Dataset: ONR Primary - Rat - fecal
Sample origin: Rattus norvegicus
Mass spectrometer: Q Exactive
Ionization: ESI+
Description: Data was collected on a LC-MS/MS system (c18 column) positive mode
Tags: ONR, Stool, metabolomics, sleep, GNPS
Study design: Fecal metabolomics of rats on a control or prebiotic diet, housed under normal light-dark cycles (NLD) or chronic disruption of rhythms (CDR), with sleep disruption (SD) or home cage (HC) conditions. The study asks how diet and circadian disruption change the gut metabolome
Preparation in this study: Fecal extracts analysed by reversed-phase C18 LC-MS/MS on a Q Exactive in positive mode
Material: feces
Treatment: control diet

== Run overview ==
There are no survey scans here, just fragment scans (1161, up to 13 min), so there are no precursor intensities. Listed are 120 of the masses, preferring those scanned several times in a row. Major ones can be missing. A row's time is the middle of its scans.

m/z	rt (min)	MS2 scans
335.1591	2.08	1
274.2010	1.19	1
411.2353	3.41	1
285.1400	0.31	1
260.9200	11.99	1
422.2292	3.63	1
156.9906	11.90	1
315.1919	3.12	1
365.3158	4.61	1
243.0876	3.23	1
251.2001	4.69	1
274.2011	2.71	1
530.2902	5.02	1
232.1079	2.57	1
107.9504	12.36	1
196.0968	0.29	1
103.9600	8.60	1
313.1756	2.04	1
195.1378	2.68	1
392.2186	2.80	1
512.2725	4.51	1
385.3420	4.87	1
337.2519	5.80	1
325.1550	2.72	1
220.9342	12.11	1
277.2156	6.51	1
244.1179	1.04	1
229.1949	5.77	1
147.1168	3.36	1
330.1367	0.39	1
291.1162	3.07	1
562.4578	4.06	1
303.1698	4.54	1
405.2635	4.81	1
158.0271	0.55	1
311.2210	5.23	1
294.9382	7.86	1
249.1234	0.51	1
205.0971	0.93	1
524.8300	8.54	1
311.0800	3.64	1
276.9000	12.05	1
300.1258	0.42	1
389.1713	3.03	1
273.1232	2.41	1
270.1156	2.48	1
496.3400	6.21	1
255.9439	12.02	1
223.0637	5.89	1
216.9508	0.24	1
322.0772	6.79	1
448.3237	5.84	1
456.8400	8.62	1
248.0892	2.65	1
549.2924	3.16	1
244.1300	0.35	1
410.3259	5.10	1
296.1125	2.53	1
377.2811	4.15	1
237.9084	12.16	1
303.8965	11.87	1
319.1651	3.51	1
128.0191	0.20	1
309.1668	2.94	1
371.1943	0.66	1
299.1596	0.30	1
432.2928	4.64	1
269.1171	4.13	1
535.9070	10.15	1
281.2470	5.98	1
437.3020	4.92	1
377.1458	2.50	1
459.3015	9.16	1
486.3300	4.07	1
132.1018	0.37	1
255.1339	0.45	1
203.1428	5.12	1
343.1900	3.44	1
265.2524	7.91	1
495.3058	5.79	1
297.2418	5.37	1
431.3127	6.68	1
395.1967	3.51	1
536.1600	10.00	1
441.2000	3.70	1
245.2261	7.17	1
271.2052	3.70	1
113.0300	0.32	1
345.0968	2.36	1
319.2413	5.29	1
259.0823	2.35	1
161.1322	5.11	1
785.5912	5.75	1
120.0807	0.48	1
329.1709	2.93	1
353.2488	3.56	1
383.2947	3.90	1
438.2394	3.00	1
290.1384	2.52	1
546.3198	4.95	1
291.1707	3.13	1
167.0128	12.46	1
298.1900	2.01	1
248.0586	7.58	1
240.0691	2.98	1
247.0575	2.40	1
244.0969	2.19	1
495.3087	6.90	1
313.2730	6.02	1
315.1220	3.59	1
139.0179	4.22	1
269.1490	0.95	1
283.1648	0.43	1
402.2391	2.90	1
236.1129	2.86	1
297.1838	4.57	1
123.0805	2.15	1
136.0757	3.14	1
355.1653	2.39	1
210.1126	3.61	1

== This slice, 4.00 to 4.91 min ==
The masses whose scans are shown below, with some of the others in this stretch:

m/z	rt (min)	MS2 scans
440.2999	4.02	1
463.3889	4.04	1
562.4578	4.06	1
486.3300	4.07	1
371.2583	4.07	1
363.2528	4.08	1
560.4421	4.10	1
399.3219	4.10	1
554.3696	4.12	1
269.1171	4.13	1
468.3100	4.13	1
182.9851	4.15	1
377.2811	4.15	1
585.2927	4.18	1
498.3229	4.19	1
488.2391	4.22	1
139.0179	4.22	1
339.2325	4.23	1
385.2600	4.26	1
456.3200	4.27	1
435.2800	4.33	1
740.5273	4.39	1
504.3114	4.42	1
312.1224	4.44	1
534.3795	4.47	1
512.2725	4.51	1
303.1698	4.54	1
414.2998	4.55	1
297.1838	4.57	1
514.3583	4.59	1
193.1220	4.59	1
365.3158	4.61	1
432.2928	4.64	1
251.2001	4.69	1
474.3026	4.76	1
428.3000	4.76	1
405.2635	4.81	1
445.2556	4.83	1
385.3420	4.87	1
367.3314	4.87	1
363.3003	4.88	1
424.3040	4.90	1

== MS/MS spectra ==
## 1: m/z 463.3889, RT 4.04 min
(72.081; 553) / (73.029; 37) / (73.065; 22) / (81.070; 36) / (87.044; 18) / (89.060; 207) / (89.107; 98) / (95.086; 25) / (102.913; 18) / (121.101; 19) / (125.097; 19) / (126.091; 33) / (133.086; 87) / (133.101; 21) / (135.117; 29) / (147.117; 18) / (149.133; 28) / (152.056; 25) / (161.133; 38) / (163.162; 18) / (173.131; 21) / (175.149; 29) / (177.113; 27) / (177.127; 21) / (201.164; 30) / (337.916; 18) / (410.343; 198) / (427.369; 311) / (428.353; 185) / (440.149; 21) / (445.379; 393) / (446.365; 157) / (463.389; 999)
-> C28H51N2O3+; most likely C28H50N2O3 as [M+H]+. No structure assigned. Estimated probability 0.94. Class: Steroids and steroid derivatives.
Peaks: 72.081 C4H10N+; 73.029 C3H5O2+; 81.070 C6H9+; 89.107 C4H13N2+; 95.086 C7H11+; 126.091 C7H12NO+; 135.117 C10H15+; 149.133 C11H17+; 161.133 C12H17+; 175.149 C13H19+; 201.164 C15H21+; 410.343 C28H44NO+ (loss of 2 H2O + NH3); 427.369 C28H47N2O+ (loss of 2 H2O); 428.353 C28H46NO2+ (loss of H2O + NH3); 445.379 C28H49N2O2+ (loss of H2O); 463.389 C28H51N2O3+ (precursor)

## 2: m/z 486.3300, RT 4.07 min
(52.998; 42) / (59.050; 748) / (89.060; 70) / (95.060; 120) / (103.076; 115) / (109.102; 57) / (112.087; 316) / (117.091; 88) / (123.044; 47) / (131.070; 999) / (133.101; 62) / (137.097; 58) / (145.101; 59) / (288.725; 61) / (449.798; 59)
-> Small ions: 145.101 C11H13+, 137.097 C9H13O+, 133.101 C10H13+, 131.070 C6H11O3+, 117.091 C6H13O2+, 112.087 C5H10N3+, 109.102 C8H13+, 103.076 C5H11O2+, 95.060 C5H7N2+, 89.060 C4H9O2+, 59.050 C3H7O+. Ranked ion formulas (unconfirmed): C26H45N3NaO4+, score 0.12.

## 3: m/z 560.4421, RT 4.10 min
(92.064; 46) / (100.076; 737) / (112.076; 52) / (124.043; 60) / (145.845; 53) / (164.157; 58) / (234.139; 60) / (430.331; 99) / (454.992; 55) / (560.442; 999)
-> Tentative composition C33H58N3O4+. Estimated probability 0.67. Class: Steroids and steroid derivatives.
Peaks: 100.076 C5H10NO+; 112.076 C6H10NO+; 430.331 C27H44NO3+ (loss of C6H14N2O); 560.442 C33H58N3O4+ (precursor)
Possible structures for C33H57N3O4 [M+H]+ (probability): CC(=O)NCCCCNCCCNC(=O)CCC(C)C1CCC2C3C(O)CC4CC(=O)CCC4(C)C3CCC12C (in silico) 0.10; other 0.90

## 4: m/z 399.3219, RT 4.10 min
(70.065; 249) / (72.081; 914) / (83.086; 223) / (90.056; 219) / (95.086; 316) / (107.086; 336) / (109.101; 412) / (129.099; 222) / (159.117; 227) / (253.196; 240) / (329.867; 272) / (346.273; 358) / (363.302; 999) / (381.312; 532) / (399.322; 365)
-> C22H43N2O4+; most likely C22H42N2O4 as [M+H]+. No structure assigned. Estimated probability 0.78.
Peaks: 70.065 C4H8N+; 72.081 C4H10N+; 83.086 C6H11+; 90.056 C3H8NO2+; 95.086 C7H11+; 107.086 C8H11+; 109.101 C8H13+; 159.117 C12H15+; 253.196 C19H25+; 363.302 C22H39N2O2+ (loss of 2 H2O); 381.312 C22H41N2O3+ (loss of H2O); 399.322 C22H43N2O4+ (precursor)

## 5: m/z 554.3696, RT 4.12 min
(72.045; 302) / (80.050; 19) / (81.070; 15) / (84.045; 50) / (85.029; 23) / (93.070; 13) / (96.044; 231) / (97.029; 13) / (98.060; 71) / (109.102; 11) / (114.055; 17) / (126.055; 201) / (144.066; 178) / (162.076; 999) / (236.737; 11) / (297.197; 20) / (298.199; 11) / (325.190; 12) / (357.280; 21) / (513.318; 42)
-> C30H52NO8+; most likely C30H51NO8 as [M+H]+. No structure assigned. Estimated probability 0.91. Class: Steroids and steroid derivatives.
Peaks: 72.045 C3H6NO+; 84.045 C4H6NO+; 96.044 C5H6NO+; 98.060 C5H8NO+; 126.055 C6H8NO2+; 144.066 C6H10NO3+; 162.076 C6H12NO4+

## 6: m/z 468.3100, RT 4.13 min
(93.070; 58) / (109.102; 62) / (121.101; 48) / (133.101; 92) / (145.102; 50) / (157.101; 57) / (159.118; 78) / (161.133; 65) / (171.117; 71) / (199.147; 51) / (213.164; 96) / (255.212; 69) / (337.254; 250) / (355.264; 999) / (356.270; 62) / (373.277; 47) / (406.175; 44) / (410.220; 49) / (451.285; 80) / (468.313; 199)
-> Tentative composition C29H42NO4+. Another ion of the same compound would help confirm this. Estimated probability 0.54.
Peaks: 93.070 C7H9+; 109.102 C8H13+; 121.101 C9H13+; 133.101 C10H13+; 145.102 C11H13+; 157.101 C12H13+; 159.118 C12H15+; 161.133 C12H17+; 171.117 C13H15+; 213.164 C16H21+; 255.212 C19H27+; 337.254 C24H33O+ (loss of C5H9NO3); 355.264 C24H35O2+ (loss of C5H7NO2); 451.285 C29H39O4+ (loss of NH3); 468.313 C29H42NO4+ (precursor)

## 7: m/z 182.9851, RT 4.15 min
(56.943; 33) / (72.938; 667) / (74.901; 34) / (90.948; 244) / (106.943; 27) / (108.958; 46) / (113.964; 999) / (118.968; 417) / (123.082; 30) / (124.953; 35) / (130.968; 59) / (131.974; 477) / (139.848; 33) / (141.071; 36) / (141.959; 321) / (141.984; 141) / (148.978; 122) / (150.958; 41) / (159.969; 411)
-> Reads as inorganic or metal-containing ion. Estimated probability 0.80.

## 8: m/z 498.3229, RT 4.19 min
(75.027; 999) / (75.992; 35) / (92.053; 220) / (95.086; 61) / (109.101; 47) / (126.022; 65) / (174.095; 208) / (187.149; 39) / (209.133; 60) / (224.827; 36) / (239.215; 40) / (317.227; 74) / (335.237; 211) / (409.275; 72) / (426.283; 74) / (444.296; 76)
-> C27H48NO5S+; most likely C27H47NO5S as [M+H]+. No structure assigned. Estimated probability 0.87. Class: Steroids and steroid derivatives. A better scan would help confirm this.
Peaks: 75.027 C3H7S+; 92.053 C3H10NS+; 95.086 C7H11+; 109.101 C8H13+; 126.022 C2H8NO3S+; 174.095 C8H16NOS+; 209.133 C16H17+; 317.227 C24H29+; 335.237 C24H31O+; 426.283 C27H40NOS+
Possible structures for C27H47NO5S [M+H]+ (probability): CSCCNC(=O)CCC(C)C1CCC2C3C(O)C(O)C4CC(O)CCC4(C)C3CC(O)C12C (in silico) 0.11; other 0.89

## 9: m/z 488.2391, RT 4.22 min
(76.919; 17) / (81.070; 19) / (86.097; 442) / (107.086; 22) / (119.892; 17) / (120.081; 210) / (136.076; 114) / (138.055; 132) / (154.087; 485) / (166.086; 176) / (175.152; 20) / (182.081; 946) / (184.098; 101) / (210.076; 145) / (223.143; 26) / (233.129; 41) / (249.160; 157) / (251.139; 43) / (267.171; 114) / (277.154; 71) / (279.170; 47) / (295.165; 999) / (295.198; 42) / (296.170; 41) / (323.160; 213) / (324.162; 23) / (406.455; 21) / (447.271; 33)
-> Small ions: 154.087 C8H12NO2+, 138.055 C7H8NO2+, 136.076 C8H10NO+, 120.081 C8H10N+, 86.097 C5H12N+. Often a marker: 120.081 (phenylalanine immonium), 86.097 (leucine or isoleucine immonium); isomers are possible. Ranked ion formulas (unconfirmed): C25H34N3O7+, score 0.41.

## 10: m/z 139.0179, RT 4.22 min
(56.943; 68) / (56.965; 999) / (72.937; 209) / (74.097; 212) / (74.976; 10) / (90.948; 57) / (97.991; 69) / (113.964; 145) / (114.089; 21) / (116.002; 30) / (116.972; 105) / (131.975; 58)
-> Reads as inorganic or metal-containing ion. Estimated probability 0.80.

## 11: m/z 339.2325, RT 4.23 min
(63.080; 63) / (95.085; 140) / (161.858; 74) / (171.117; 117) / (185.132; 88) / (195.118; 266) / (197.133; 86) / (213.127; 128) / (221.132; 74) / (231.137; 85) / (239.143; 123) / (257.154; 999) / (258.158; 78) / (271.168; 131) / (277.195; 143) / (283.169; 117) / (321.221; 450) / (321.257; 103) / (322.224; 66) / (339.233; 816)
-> Tentative composition C23H31O2+. Estimated probability 0.81.
Peaks: 95.085 C7H11+; 171.117 C13H15+ (loss of C10H16O2); 195.118 C15H15+ (loss of C8H16O2); 197.133 C15H17+ (loss of C8H14O2); 213.127 C15H17O+ (loss of C8H14O); 221.132 C17H17+ (loss of C6H14O2); 239.143 C17H19O+ (loss of C6H12O); 257.154 C17H21O2+ (loss of C6H10); 277.195 C21H25+ (loss of C2H6O2); 283.169 C19H23O2+ (loss of C4H8); 321.221 C23H29O+ (loss of H2O); 339.233 C23H31O2+ (precursor)

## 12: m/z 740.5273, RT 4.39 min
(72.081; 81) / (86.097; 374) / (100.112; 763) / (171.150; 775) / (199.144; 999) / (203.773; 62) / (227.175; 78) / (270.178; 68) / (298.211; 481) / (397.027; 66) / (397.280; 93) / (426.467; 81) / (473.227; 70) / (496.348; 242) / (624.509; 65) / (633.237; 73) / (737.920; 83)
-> C37H70N7O8+; most likely C37H69N7O8 as [M+H]+. No structure assigned. Estimated probability 0.97.
Peaks: 72.081 C4H10N+; 86.097 C5H12N+; 100.112 C6H14N+; 171.150 C9H19N2O+; 199.144 C10H19N2O2+; 227.175 C12H23N2O2+; 270.178 C8H24N5O5+; 298.211 C13H26N6O2+•; 426.467 C28H60NO+; 496.348 C25H46N5O5+

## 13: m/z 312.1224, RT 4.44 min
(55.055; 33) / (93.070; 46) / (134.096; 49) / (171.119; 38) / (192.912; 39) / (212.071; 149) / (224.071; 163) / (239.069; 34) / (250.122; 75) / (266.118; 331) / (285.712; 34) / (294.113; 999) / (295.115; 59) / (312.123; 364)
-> C18H18NO4+; most likely C18H17NO4 as [M+H]+. No structure assigned. Estimated probability 0.85.
Peaks: 93.070 C7H9+; 134.096 C9H12N+ (loss of C9H6O4); 212.071 C13H10NO2+ (loss of C5H8O2); 224.071 C14H10NO2+ (loss of C4H8O2); 266.118 C17H16NO2+ (loss of CH2O2); 294.113 C18H16NO3+ (loss of H2O); 312.123 C18H18NO4+ (precursor)

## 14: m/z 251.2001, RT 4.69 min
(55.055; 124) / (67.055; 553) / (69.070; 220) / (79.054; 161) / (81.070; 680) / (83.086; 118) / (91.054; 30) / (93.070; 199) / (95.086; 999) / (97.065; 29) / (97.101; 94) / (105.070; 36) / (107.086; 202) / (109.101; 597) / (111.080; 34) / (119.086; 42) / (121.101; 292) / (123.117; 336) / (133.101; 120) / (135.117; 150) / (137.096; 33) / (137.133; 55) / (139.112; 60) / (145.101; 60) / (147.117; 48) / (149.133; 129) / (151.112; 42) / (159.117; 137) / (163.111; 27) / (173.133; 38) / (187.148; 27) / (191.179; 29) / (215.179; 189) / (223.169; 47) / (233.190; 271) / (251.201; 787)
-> Composition C16H27O2+; not identified further. Estimated probability 1.00. Class: Fatty Acyls.
Peaks: 55.055 C4H7+ (loss of C12H20O2); 67.055 C5H7+ (loss of C11H20O2); 69.070 C5H9+ (loss of C11H18O2); 79.054 C6H7+ (loss of C10H20O2); 81.070 C6H9+ (loss of C10H18O2); 83.086 C6H11+ (loss of C10H16O2); 93.070 C7H9+ (loss of C9H18O2); 95.086 C7H11+ (loss of C9H16O2); 97.101 C7H13+ (loss of C9H14O2); 107.086 C8H11+ (loss of C8H16O2); 109.101 C8H13+ (loss of C8H14O2); 119.086 C9H11+ (loss of C7H16O2); 121.101 C9H13+ (loss of C7H14O2); 123.117 C9H15+ (loss of C7H12O2); 133.101 C10H13+ (loss of C6H14O2); 135.117 C10H15+ (loss of C6H12O2); 137.133 C10H17+ (loss of C6H10O2); 139.112 C9H15O+ (loss of C7H12O); 147.117 C11H15+ (loss of C5H12O2); 149.133 C11H17+ (loss of C5H10O2); 151.112 C10H15O+ (loss of C6H12O); 215.179 C16H23+ (loss of 2 H2O); 223.169 C14H23O2+ (loss of C2H4); 233.190 C16H25O+ (loss of H2O); 251.201 C16H27O2+ (precursor)

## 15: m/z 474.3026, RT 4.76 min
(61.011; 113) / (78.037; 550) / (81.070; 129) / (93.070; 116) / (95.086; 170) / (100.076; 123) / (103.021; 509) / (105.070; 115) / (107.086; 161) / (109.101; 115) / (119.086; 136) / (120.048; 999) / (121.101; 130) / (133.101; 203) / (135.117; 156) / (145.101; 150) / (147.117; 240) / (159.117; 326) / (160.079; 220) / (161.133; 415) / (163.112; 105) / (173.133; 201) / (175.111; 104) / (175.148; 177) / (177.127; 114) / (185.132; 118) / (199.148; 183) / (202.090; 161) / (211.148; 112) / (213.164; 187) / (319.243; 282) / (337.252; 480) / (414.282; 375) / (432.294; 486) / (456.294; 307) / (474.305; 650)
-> Tentative composition C28H44NO3S+. Estimated probability 0.50.
Peaks: 61.011 C2H5S+; 78.037 C2H8NS+; 81.070 C6H9+; 93.070 C7H9+; 95.086 C7H11+; 100.076 C5H10NO+; 103.021 C4H7OS+; 105.070 C8H9+; 107.086 C8H11+; 109.101 C8H13+; 119.086 C9H11+; 120.048 C4H10NOS+; 121.101 C9H13+; 133.101 C10H13+; 135.117 C10H15+; 145.101 C11H13+; 147.117 C11H15+; 159.117 C12H15+; 160.079 C7H14NOS+; 161.133 C12H17+; 163.112 C11H15O+; 173.133 C13H17+; 175.111 C12H15O+; 175.148 C13H19+; 177.127 C12H17O+; 185.132 C14H17+; 199.148 C15H19+; 202.090 C9H16NO2S+; 211.148 C16H19+; 213.164 C16H21+; 319.243 C24H31+; 337.252 C24H33O+ (loss of C4H11NO2S); 414.282 C26H40NOS+ (loss of C2H4O2); 432.294 C26H42NO2S+ (loss of C2H2O); 456.294 C28H42NO2S+ (loss of H2O); 474.305 C28H44NO3S+ (precursor)

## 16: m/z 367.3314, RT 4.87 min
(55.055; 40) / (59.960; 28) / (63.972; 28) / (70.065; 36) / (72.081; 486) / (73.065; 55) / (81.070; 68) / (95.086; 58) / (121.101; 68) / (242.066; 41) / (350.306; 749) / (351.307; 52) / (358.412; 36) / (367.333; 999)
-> Composition C22H43N2O2+; not identified further. Estimated probability 0.99.
Peaks: 55.055 C4H7+; 70.065 C4H8N+; 72.081 C4H10N+; 73.065 C4H9O+; 81.070 C6H9+; 95.086 C7H11+; 121.101 C9H13+; 350.306 C22H40NO2+ (loss of NH3); 367.333 C22H43N2O2+ (precursor)

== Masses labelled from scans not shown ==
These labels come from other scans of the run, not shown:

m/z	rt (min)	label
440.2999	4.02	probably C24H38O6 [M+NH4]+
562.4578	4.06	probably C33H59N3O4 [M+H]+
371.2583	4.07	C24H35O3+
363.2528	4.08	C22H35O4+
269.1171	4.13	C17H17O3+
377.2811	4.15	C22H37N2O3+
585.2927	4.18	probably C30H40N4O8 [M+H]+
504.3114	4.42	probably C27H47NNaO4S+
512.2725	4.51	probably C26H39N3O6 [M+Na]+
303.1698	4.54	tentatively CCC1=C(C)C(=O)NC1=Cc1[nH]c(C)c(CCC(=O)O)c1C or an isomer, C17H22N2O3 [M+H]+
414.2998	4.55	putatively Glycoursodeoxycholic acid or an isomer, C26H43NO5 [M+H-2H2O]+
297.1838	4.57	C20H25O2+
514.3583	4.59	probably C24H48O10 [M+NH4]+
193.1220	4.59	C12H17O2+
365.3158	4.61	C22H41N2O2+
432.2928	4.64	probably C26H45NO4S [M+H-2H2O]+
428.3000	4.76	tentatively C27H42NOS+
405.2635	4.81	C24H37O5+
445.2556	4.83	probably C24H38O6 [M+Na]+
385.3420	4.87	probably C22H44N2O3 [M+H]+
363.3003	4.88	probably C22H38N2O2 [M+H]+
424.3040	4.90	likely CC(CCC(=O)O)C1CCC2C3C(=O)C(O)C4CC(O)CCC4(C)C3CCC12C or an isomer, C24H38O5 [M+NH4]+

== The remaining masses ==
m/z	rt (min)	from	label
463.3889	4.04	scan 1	probably C28H50N2O3 [M+H]+
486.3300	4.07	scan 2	no label
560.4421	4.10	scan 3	tentatively C33H58N3O4+
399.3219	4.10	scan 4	probably C22H42N2O4 [M+H]+
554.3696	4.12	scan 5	probably C30H51NO8 [M+H]+
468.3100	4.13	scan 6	tentatively C29H42NO4+
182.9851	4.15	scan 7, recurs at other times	probably an inorganic or metal-containing ion (perhaps background, or a peak's tail)
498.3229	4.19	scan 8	probably C27H47NO5S [M+H]+
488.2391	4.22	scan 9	no label
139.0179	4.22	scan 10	probably an inorganic or metal-containing ion
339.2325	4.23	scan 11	tentatively C23H31O2+
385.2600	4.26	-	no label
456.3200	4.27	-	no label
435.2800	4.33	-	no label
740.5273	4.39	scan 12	probably C37H69N7O8 [M+H]+
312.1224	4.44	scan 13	probably C18H17NO4 [M+H]+
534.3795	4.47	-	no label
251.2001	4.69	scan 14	C16H27O2+
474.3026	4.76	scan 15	tentatively C28H44NO3S+
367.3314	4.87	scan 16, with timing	probably [M+H-H2O]+ of the molecule that gives 385.3420 (C22H44N2O3)

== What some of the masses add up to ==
- At 4.87 min, 2 masses probably come from one molecule, C22H44N2O3: 385.3420 [M+H]+ and 367.3314 [M+H-H2O]+.